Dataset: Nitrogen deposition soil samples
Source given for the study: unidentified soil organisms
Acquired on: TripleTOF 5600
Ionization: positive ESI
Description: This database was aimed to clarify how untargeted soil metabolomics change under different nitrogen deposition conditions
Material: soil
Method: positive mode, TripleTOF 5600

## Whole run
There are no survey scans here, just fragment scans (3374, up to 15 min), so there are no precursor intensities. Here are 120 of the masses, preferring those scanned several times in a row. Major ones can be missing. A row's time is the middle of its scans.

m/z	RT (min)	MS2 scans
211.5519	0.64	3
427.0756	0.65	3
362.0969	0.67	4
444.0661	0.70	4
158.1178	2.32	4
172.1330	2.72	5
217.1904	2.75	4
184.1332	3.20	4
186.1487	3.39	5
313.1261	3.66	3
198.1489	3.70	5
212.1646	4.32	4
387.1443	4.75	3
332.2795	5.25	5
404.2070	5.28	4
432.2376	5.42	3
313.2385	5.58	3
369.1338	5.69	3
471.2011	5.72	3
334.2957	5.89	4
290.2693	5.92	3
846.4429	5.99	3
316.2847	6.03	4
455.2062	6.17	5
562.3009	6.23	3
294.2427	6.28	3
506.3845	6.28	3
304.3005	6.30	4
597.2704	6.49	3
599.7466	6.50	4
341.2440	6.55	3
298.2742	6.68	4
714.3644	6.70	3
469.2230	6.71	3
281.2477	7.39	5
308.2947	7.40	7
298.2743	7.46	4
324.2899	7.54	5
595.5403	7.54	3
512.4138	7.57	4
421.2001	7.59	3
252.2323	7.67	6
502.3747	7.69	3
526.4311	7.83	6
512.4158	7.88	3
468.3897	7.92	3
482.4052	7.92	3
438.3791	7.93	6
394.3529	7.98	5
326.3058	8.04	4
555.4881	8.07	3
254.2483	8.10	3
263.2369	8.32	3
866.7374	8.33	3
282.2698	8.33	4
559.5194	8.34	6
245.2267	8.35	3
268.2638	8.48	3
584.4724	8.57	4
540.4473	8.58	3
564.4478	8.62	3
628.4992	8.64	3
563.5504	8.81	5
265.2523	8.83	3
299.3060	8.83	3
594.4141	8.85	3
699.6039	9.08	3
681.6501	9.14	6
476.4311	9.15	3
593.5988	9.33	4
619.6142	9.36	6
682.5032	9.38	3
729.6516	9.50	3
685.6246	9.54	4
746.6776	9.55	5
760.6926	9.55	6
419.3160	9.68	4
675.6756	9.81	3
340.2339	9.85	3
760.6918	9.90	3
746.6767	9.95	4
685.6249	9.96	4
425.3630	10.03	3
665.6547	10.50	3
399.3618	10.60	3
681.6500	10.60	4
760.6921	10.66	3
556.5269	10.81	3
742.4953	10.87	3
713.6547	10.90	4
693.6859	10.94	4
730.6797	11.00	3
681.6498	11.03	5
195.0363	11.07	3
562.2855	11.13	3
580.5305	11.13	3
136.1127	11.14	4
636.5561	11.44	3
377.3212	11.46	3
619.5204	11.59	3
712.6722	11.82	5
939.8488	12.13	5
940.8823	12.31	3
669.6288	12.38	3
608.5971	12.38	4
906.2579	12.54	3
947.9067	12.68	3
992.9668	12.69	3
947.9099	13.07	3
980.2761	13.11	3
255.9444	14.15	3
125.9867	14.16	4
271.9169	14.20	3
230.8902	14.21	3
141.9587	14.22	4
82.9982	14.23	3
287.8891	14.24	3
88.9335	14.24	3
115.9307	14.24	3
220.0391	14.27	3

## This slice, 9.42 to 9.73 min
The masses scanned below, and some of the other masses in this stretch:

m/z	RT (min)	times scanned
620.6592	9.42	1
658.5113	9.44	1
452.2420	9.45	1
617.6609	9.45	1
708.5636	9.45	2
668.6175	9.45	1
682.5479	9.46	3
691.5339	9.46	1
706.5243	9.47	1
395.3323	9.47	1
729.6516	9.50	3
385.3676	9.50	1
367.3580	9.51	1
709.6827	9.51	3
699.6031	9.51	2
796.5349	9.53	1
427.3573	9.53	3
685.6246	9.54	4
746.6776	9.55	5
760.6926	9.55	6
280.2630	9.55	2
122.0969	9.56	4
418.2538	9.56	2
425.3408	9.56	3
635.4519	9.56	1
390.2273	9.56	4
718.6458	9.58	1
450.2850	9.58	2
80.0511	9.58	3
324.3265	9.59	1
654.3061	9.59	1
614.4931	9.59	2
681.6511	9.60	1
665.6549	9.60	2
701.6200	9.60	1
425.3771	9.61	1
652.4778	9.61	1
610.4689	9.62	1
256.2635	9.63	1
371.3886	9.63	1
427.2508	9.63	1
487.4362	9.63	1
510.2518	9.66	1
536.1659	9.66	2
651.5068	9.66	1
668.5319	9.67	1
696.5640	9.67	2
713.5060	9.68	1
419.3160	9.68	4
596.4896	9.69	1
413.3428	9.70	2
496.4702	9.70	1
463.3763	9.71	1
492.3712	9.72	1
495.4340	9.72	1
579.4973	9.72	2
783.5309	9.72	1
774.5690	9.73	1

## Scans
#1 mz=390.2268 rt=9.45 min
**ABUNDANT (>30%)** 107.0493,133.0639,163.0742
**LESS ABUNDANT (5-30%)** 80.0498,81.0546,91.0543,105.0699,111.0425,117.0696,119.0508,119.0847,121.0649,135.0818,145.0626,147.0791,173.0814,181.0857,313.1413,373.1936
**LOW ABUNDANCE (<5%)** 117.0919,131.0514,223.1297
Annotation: The ion is C22H32NO5+.
Assigned peaks:
  m/z 313.1413 C19H21O4+
  m/z 181.0857 C10H13O3+
  m/z 173.0814 C8H13O4+
  m/z 163.0742 C10H11O2+
  m/z 147.0791 C10H11O+
  m/z 135.0818 C9H11O+
  m/z 133.0639 C9H9O+
  m/z 121.0649 C8H9O+
  m/z 119.0847 C9H11+
  m/z 117.0919 C6H13O2+
  m/z 117.0696 C9H9+
  m/z 111.0425 C6H7O2+
  m/z 107.0493 C7H7O+
  m/z 105.0699 C8H9+
  m/z 91.0543 C7H7+

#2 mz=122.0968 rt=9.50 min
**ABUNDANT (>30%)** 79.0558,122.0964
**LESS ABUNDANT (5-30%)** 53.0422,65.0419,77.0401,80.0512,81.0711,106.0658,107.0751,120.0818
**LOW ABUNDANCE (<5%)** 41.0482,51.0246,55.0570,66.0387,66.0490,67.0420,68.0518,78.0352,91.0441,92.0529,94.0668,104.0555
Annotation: C8H12N+; most likely C8H11N as [M+H]+. No structure assigned. Class: Pyridines and derivatives.
Ranked candidates for C8H11N [M+H]+:
  2,4,6-Trimethylpyridine, Cc1cc(C)nc(C)c1 0.15
  2,3,6-trimethylpyridine, Cc1ccc(C)c(C)n1 0.06
  2,3,5-Trimethylpyridine, Cc1cnc(C)c(C)c1 0.04
  none of these 0.75
Assigned peaks:
  m/z 122.0964 C8H12N+ precursor
  m/z 106.0658 C7H8N+ (CH4 lost)
  m/z 81.0711 C6H9+ (C2H3N lost)
  m/z 79.0558 C6H7+ (C2H5N lost)
  m/z 78.0352 C5H4N+ (C3H8 lost)
  m/z 77.0401 C6H5+ (C2H7N lost)

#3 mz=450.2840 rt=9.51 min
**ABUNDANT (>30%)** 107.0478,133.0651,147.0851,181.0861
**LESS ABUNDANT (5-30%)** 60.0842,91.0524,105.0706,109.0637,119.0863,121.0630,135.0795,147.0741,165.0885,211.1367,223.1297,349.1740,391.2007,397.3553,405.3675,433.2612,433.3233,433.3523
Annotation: C25H40NO6+; most likely C25H36O6 as [M+NH4]+. No structure assigned.
Assigned peaks:
  m/z 433.2612 C25H37O6+ (NH3 lost)
  m/z 181.0861 C10H13O3+
  m/z 135.0795 C9H11O+
  m/z 133.0651 C9H9O+
  m/z 119.0863 C9H11+
  m/z 109.0637 C7H9O+
  m/z 107.0478 C7H7O+
  m/z 105.0706 C8H9+

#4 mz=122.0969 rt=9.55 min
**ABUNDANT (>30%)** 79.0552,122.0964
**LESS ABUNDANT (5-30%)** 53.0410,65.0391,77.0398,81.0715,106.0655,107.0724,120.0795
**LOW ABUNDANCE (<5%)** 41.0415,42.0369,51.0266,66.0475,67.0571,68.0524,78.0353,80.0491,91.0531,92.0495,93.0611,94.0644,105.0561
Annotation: C8H12N+; most likely C8H11N as [M+H]+. No structure assigned.
Ranked candidates for C8H11N [M+H]+:
  2,4,6-Trimethylpyridine, Cc1cc(C)nc(C)c1 0.15
  2,3,6-trimethylpyridine, Cc1ccc(C)c(C)n1 0.06
  2,3,5-Trimethylpyridine, Cc1cnc(C)c(C)c1 0.04
  none of these 0.75
Assigned peaks:
  m/z 122.0964 C8H12N+ precursor
  m/z 106.0655 C7H8N+ (CH4 lost)
  m/z 94.0644 C6H8N+ (C2H4 lost)
  m/z 92.0495 C6H6N+ (C2H6 lost)
  m/z 91.0531 C7H7+ (CH5N lost)
  m/z 81.0715 C6H9+ (C2H3N lost)
  m/z 80.0491 C5H6N+ (C3H6 lost)
  m/z 79.0552 C6H7+ (C2H5N lost)
  m/z 78.0353 C5H4N+ (C3H8 lost)
  m/z 77.0398 C6H5+ (C2H7N lost)
  m/z 65.0391 C5H5+ (C3H7N lost)

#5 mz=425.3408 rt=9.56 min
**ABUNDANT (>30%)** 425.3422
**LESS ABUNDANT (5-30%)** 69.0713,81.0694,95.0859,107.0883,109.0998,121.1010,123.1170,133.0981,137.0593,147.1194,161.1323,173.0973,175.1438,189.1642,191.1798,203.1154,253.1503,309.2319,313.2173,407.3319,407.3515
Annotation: The ion is C29H45O2+.
Assigned peaks:
  m/z 425.3422 C29H45O2+ precursor
  m/z 407.3319 C29H43O+ (H2O lost)
  m/z 313.2173 C21H29O2+
  m/z 191.1798 C14H23+
  m/z 189.1642 C14H21+
  m/z 173.0973 C12H13O+
  m/z 161.1323 C12H17+
  m/z 137.0593 C8H9O2+
  m/z 123.1170 C9H15+
  m/z 121.1010 C9H13+
  m/z 109.0998 C8H13+
  m/z 95.0859 C7H11+
  m/z 81.0694 C6H9+
  m/z 69.0713 C5H9+

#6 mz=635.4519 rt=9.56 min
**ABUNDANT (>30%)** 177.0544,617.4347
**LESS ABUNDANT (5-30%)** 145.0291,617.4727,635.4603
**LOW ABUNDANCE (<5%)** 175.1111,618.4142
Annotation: Tentatively COc1cc(C=CC(=O)OCCCCCCCCCCCCCCCCCCCCCCCC(=O)OCC(O)CO)ccc1O or a related isomer (C37H62O8, [M+H]+). Class: Cinnamic acids and derivatives.
Ranked candidates for C37H62O8 [M+H]+:
  COc1cc(C=CC(=O)OCCCCCCCCCCCCCCCCCCCCCCCC(=O)OCC(O)CO)ccc1O 0.36
  COc1cc(C=CC(=O)OCC(O)COC(=O)CCCCCCCCCCCCCCCCCCCCCCCO)ccc1O (in silico) 0.04
  none of these 0.60
Assigned peaks:
  m/z 177.0544 C10H9O3+
  m/z 175.1111 C12H15O+
  m/z 145.0291 C9H5O2+

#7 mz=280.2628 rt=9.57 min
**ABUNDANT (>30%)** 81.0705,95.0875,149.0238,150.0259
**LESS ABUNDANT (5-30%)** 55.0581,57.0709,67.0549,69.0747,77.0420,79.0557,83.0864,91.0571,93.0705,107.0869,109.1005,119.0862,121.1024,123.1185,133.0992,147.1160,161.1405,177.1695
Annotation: The ion is C18H34NO+. Much of the strong signal is not assigned to this ion.

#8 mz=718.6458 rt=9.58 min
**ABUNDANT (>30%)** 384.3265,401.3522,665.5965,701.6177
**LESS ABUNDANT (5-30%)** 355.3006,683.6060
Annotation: C44H84N3O4+; most likely C44H80N2O4 as [M+NH4]+. No structure assigned.
Assigned peaks:
  m/z 701.6177 C44H81N2O4+ (NH3 lost)
  m/z 683.6060 C44H79N2O3+ (H2O + NH3 lost)
  m/z 665.5965 C44H77N2O2+ (2 H2O + NH3 lost)
  m/z 401.3522 C26H45N2O+
  m/z 384.3265 C26H42NO+
  m/z 355.3006 C25H39O+

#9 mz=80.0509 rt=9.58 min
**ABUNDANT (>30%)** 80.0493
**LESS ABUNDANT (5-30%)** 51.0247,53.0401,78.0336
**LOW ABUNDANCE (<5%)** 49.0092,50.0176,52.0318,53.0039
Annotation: Mass differences fit HCN to 53.0401. Small ions: 53.0401 C4H5+.

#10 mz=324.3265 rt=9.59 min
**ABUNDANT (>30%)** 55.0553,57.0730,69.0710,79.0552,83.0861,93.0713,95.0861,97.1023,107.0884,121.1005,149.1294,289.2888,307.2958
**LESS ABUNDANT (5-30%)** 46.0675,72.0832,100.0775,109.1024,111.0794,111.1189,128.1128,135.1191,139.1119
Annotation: Mass differences fit H2O + NH3 to 289.2888. Small ions: 109.1024 C8H13+, 97.1023 C7H13+, 95.0861 C7H11+, 93.0713 C7H9+, 83.0861 C6H11+, 79.0552 C6H7+, 69.0710 C5H9+, 55.0553 C4H7+.

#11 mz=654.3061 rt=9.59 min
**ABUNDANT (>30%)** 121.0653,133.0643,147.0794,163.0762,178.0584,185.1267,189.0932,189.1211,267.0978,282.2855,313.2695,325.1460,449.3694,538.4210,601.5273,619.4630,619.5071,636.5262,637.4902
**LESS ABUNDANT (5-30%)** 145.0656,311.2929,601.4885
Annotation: Unknown.

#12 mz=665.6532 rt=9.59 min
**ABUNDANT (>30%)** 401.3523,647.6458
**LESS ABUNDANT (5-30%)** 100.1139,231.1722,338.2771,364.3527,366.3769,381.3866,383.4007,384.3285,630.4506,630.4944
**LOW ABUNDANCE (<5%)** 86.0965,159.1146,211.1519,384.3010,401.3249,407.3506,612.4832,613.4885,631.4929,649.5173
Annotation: C42H85N2O3+; most likely C42H84N2O3 as [M+H]+. No structure assigned. Class: Fatty Acyls. This scan alone may not settle the call.
Ranked candidates for C42H84N2O3 [M+H]+:
  CCCCCCCCCCCCCCCCCC(=O)NCCCCCCNC(=O)CCCCCCCCCCC(O)CCCCCC (in silico) 0.15
  CCCCCCCCCCCCCCCCCC(=O)NCCCCCCNC(=O)CC(O)CCCCCCCCCCCCCCC (in silico) 0.03
  none of these 0.82
Assigned peaks:
  m/z 647.6458 C42H83N2O2+ (H2O lost)
  m/z 383.4007 C24H51N2O+
  m/z 381.3866 C24H49N2O+
  m/z 366.3769 C24H48NO+

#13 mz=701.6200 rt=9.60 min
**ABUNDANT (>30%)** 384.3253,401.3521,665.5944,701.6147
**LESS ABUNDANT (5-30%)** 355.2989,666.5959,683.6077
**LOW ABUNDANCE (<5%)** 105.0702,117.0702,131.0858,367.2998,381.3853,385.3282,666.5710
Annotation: Tentatively CCCCCCC(O)CCCCCCCCCCC(=O)NCc1cccc(CNC(=O)CCCCCCCCCCC(O)CCCCCC)c1 or a related isomer (C44H80N2O4, [M+H]+). Class: Fatty Acyls.
Assigned peaks:
  m/z 701.6147 C44H81N2O4+ precursor
  m/z 683.6077 C44H79N2O3+ (H2O lost)
  m/z 665.5944 C44H77N2O2+ (2 H2O lost)
  m/z 401.3521 C26H45N2O+
  m/z 384.3253 C26H42NO+

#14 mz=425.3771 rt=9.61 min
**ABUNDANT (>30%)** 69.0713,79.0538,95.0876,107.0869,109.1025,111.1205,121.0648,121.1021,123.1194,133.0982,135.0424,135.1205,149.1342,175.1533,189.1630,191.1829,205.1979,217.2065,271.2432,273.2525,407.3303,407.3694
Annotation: The ion is C30H49O+.

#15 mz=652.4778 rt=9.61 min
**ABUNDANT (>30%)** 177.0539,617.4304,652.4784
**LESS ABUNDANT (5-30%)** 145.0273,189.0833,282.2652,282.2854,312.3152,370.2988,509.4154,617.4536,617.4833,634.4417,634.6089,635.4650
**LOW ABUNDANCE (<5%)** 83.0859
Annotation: Elutes with scan 6, and the two masses fit one molecule, C37H62O8, as [M+H]+ there and [M+NH4]+ here. Tentatively COc1cc(C=CC(=O)OCCCCCCCCCCCCCCCCCCCCCCCC(=O)OCC(O)CO)ccc1O or a related isomer (C37H62O8, [M+NH4]+). This scan alone may not settle the call.
Ranked candidates for C37H62O8 [M+NH4]+:
  COc1cc(C=CC(=O)OCCCCCCCCCCCCCCCCCCCCCCCC(=O)OCC(O)CO)ccc1O 0.21
  COc1cc(C=CC(=O)OCC(O)COC(=O)CCCCCCCCCCCCCCCCCCCCCCCO)ccc1O (in silico) 0.06
  none of these 0.73
Assigned peaks:
  m/z 652.4784 C37H66NO8+ precursor
  m/z 509.4154 C31H57O5+
  m/z 370.2988 C21H40NO4+
  m/z 177.0539 C10H9O3+
  m/z 145.0273 C9H5O2+

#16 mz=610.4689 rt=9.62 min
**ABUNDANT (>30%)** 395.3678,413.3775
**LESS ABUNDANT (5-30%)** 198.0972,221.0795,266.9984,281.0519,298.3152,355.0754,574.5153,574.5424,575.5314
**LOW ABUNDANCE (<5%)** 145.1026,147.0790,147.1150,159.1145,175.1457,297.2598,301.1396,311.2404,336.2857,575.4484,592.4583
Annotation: C35H64NO7+; most likely C35H60O7 as [M+NH4]+. No structure assigned.
Assigned peaks:
  m/z 592.4583 C35H62NO6+ (H2O lost)
  m/z 413.3775 C29H49O+
  m/z 297.2598 C22H33+
  m/z 221.0795 C12H13O4+
  m/z 198.0972 C6H16NO6+

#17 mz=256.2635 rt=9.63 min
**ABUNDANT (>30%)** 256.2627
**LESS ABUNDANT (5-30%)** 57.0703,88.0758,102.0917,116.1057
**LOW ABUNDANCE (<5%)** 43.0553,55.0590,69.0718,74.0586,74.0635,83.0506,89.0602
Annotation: Likely Palmitamide, CCCCCCCCCCCCCCCC(N)=O or a close isomer (C16H33NO, [M+H]+). Class: Fatty Acyls.
Assigned peaks:
  m/z 256.2627 C16H34NO+ precursor
  m/z 116.1057 C6H14NO+
  m/z 102.0917 C5H12NO+
  m/z 88.0758 C4H10NO+
  m/z 83.0506 C5H7O+
  m/z 74.0586 C3H8NO+
  m/z 57.0703 C4H9+
  m/z 43.0553 C3H7+

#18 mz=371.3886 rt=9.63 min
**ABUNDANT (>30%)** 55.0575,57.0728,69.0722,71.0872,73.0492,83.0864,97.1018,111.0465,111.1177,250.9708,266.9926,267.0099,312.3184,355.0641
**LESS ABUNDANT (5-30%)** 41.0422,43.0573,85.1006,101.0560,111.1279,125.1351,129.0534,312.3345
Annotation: C24H51O2+; most likely C24H50O2 as [M+H]+. No structure assigned. Much of the strong signal is not assigned to this ion.

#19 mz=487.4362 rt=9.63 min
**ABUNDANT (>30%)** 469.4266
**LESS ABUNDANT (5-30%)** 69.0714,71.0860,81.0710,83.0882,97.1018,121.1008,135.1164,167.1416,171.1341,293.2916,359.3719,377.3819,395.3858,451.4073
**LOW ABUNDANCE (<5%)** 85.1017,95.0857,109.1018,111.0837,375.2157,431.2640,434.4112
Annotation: Likely the lipid MG 26:0;O (C29H58O5, [M+H]+).
Assigned peaks:
  m/z 469.4266 C29H57O4+ (H2O lost)
  m/z 395.3858 C26H51O2+ (C3H8O3 lost)
  m/z 167.1416 C11H19O+
  m/z 135.1164 C10H15+
  m/z 121.1008 C9H13+
  m/z 109.1018 C8H13+
  m/z 97.1018 C7H13+
  m/z 95.0857 C7H11+
  m/z 85.1017 C6H13+
  m/z 81.0710 C6H9+
  m/z 71.0860 C5H11+
  m/z 69.0714 C5H9+

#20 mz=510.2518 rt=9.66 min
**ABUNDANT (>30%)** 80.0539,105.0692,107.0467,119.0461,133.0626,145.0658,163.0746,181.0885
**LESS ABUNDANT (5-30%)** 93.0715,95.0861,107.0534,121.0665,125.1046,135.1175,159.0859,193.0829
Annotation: Small ions: 135.1175 C10H15+, 95.0861 C7H11+.

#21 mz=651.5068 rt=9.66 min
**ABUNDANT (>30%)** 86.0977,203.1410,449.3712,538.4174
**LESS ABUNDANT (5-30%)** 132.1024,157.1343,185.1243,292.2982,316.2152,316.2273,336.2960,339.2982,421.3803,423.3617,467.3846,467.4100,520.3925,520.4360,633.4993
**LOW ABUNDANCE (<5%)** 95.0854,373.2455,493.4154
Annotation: Best ion formula, uncertain: C36H67N4O6+.
Assigned peaks:
  m/z 633.4993 C36H65N4O5+ (H2O lost)
  m/z 538.4174 C30H56N3O5+
  m/z 520.3925 C33H50N3O2+
  m/z 467.4100 C29H55O4+
  m/z 423.3617 C25H47N2O3+
  m/z 421.3803 C26H49N2O2+
  m/z 339.2982 C20H39N2O2+
  m/z 316.2273 C20H30NO2+
  m/z 292.2982 C20H38N+
  m/z 203.1410 C9H19N2O3+
  m/z 157.1343 C8H17N2O+
  m/z 132.1024 C6H14NO2+
  m/z 86.0977 C5H12N+

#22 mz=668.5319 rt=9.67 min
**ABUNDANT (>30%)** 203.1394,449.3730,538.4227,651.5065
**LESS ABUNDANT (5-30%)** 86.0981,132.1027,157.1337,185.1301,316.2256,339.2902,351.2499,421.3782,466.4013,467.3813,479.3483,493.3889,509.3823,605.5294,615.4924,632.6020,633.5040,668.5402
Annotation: C36H70N5O6+; most likely C36H66N4O6 as [M+NH4]+. No structure assigned. Class: Peptidomimetics.
Assigned peaks:
  m/z 668.5402 C36H70N5O6+ precursor
  m/z 651.5065 C36H67N4O6+ (NH3 lost)
  m/z 509.3823 C30H53O6+
  m/z 493.3889 C30H53O5+
  m/z 479.3483 C27H47N2O5+
  m/z 466.4013 C27H52N3O3+
  m/z 339.2902 C21H39O3+
  m/z 203.1394 C9H19N2O3+
  m/z 185.1301 C9H17N2O2+
  m/z 157.1337 C8H17N2O+
  m/z 132.1027 C6H14NO2+

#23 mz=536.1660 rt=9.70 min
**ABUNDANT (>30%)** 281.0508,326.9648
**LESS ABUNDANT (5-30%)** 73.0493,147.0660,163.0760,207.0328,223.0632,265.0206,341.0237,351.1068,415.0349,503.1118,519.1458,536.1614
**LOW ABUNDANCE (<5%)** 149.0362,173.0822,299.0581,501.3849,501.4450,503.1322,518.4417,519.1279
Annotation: Reads as siloxane background ion.

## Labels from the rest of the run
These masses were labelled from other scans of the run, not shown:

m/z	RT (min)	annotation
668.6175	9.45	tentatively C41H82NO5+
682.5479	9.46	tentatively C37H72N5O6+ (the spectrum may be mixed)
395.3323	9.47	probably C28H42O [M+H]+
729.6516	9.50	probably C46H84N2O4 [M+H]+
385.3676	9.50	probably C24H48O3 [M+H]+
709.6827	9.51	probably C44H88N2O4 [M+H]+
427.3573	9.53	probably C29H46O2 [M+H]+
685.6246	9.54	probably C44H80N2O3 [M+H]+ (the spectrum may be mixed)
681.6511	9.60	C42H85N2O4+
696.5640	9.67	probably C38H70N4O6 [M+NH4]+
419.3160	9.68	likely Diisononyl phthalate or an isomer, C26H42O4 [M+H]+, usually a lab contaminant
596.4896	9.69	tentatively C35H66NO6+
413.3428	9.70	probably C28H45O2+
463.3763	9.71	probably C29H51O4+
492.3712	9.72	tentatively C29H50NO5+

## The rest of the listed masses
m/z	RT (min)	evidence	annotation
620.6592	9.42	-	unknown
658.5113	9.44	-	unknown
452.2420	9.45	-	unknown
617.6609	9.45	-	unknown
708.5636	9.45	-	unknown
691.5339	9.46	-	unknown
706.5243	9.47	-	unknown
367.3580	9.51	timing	probably [M+H-H2O]+ of the molecule that gives 385.3676 (C24H48O3)
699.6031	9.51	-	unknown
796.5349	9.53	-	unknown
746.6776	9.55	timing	probably [M+NH4]+ of the molecule that gives 729.6516 (C46H84N2O4)
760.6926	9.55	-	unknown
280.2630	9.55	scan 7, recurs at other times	probably C18H34NO+ (the spectrum may be mixed) (perhaps background, or a peak's tail)
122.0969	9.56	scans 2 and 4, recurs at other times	probably C8H11N [M+H]+ (perhaps background, or a peak's tail)
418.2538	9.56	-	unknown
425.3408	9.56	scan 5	C29H45O2+
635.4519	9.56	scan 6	tentatively COc1cc(C=CC(=O)OCCCCCCCCCCCCCCCCCCCCCCCC(=O)OCC(O)CO)ccc1O or an isomer, C37H62O8 [M+H]+
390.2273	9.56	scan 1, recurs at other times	C22H32NO5+ (perhaps background, or a peak's tail)
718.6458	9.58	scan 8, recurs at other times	probably C44H80N2O4 [M+NH4]+ (perhaps background, or a peak's tail)
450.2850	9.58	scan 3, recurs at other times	probably C25H36O6 [M+NH4]+ (perhaps background, or a peak's tail)
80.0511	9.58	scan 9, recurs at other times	unknown (perhaps background, or a peak's tail)
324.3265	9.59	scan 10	unknown
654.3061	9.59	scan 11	unknown
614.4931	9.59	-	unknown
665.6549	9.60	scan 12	probably C42H84N2O3 [M+H]+
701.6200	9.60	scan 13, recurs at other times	tentatively CCCCCCC(O)CCCCCCCCCCC(=O)NCc1cccc(CNC(=O)CCCCCCCCCCC(O)CCCCCC)c1 or an isomer, C44H80N2O4 [M+H]+, usually a lab contaminant (perhaps background, or a peak's tail)
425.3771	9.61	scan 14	probably C30H49O+
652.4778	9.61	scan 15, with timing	probably [M+NH4]+ of the molecule that gives 635.4519 (C37H62O8)
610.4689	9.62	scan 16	probably C35H60O7 [M+NH4]+
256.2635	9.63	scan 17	likely Palmitamide or an isomer, C16H33NO [M+H]+, usually a lab contaminant
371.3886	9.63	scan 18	probably C24H50O2 [M+H]+ (the spectrum may be mixed)
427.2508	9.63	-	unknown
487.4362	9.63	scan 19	likely MG 26:0;O, C29H58O5 [M+H]+
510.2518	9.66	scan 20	unknown
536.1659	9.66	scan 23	probably a siloxane background ion
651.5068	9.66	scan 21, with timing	probably [M+H]+ of the molecule that gives 668.5319 (C36H66N4O6)
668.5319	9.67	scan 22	probably C36H66N4O6 [M+NH4]+
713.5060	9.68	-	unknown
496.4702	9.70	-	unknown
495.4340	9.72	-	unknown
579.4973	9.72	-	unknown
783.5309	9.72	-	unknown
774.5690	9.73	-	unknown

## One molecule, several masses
- At 9.50 min, 2 masses probably come from one molecule, C46H84N2O4: 729.6516 [M+H]+ and 746.6776 [M+NH4]+.
- At 9.50 min, 2 masses probably come from one molecule, C24H48O3: 385.3676 [M+H]+ and 367.3580 [M+H-H2O]+.
- At 9.56 min, 2 masses probably come from one molecule, tentatively COc1cc(C=CC(=O)OCCCCCCCCCCCCCCCCCCCCCCCC(=O)OCC(O)CO)ccc1O or an isomer (C37H62O8): 635.4519 [M+H]+ and 652.4778 [M+NH4]+.
- At 9.67 min, 2 masses probably come from one molecule, C36H66N4O6: 668.5319 [M+NH4]+ and 651.5068 [M+H]+.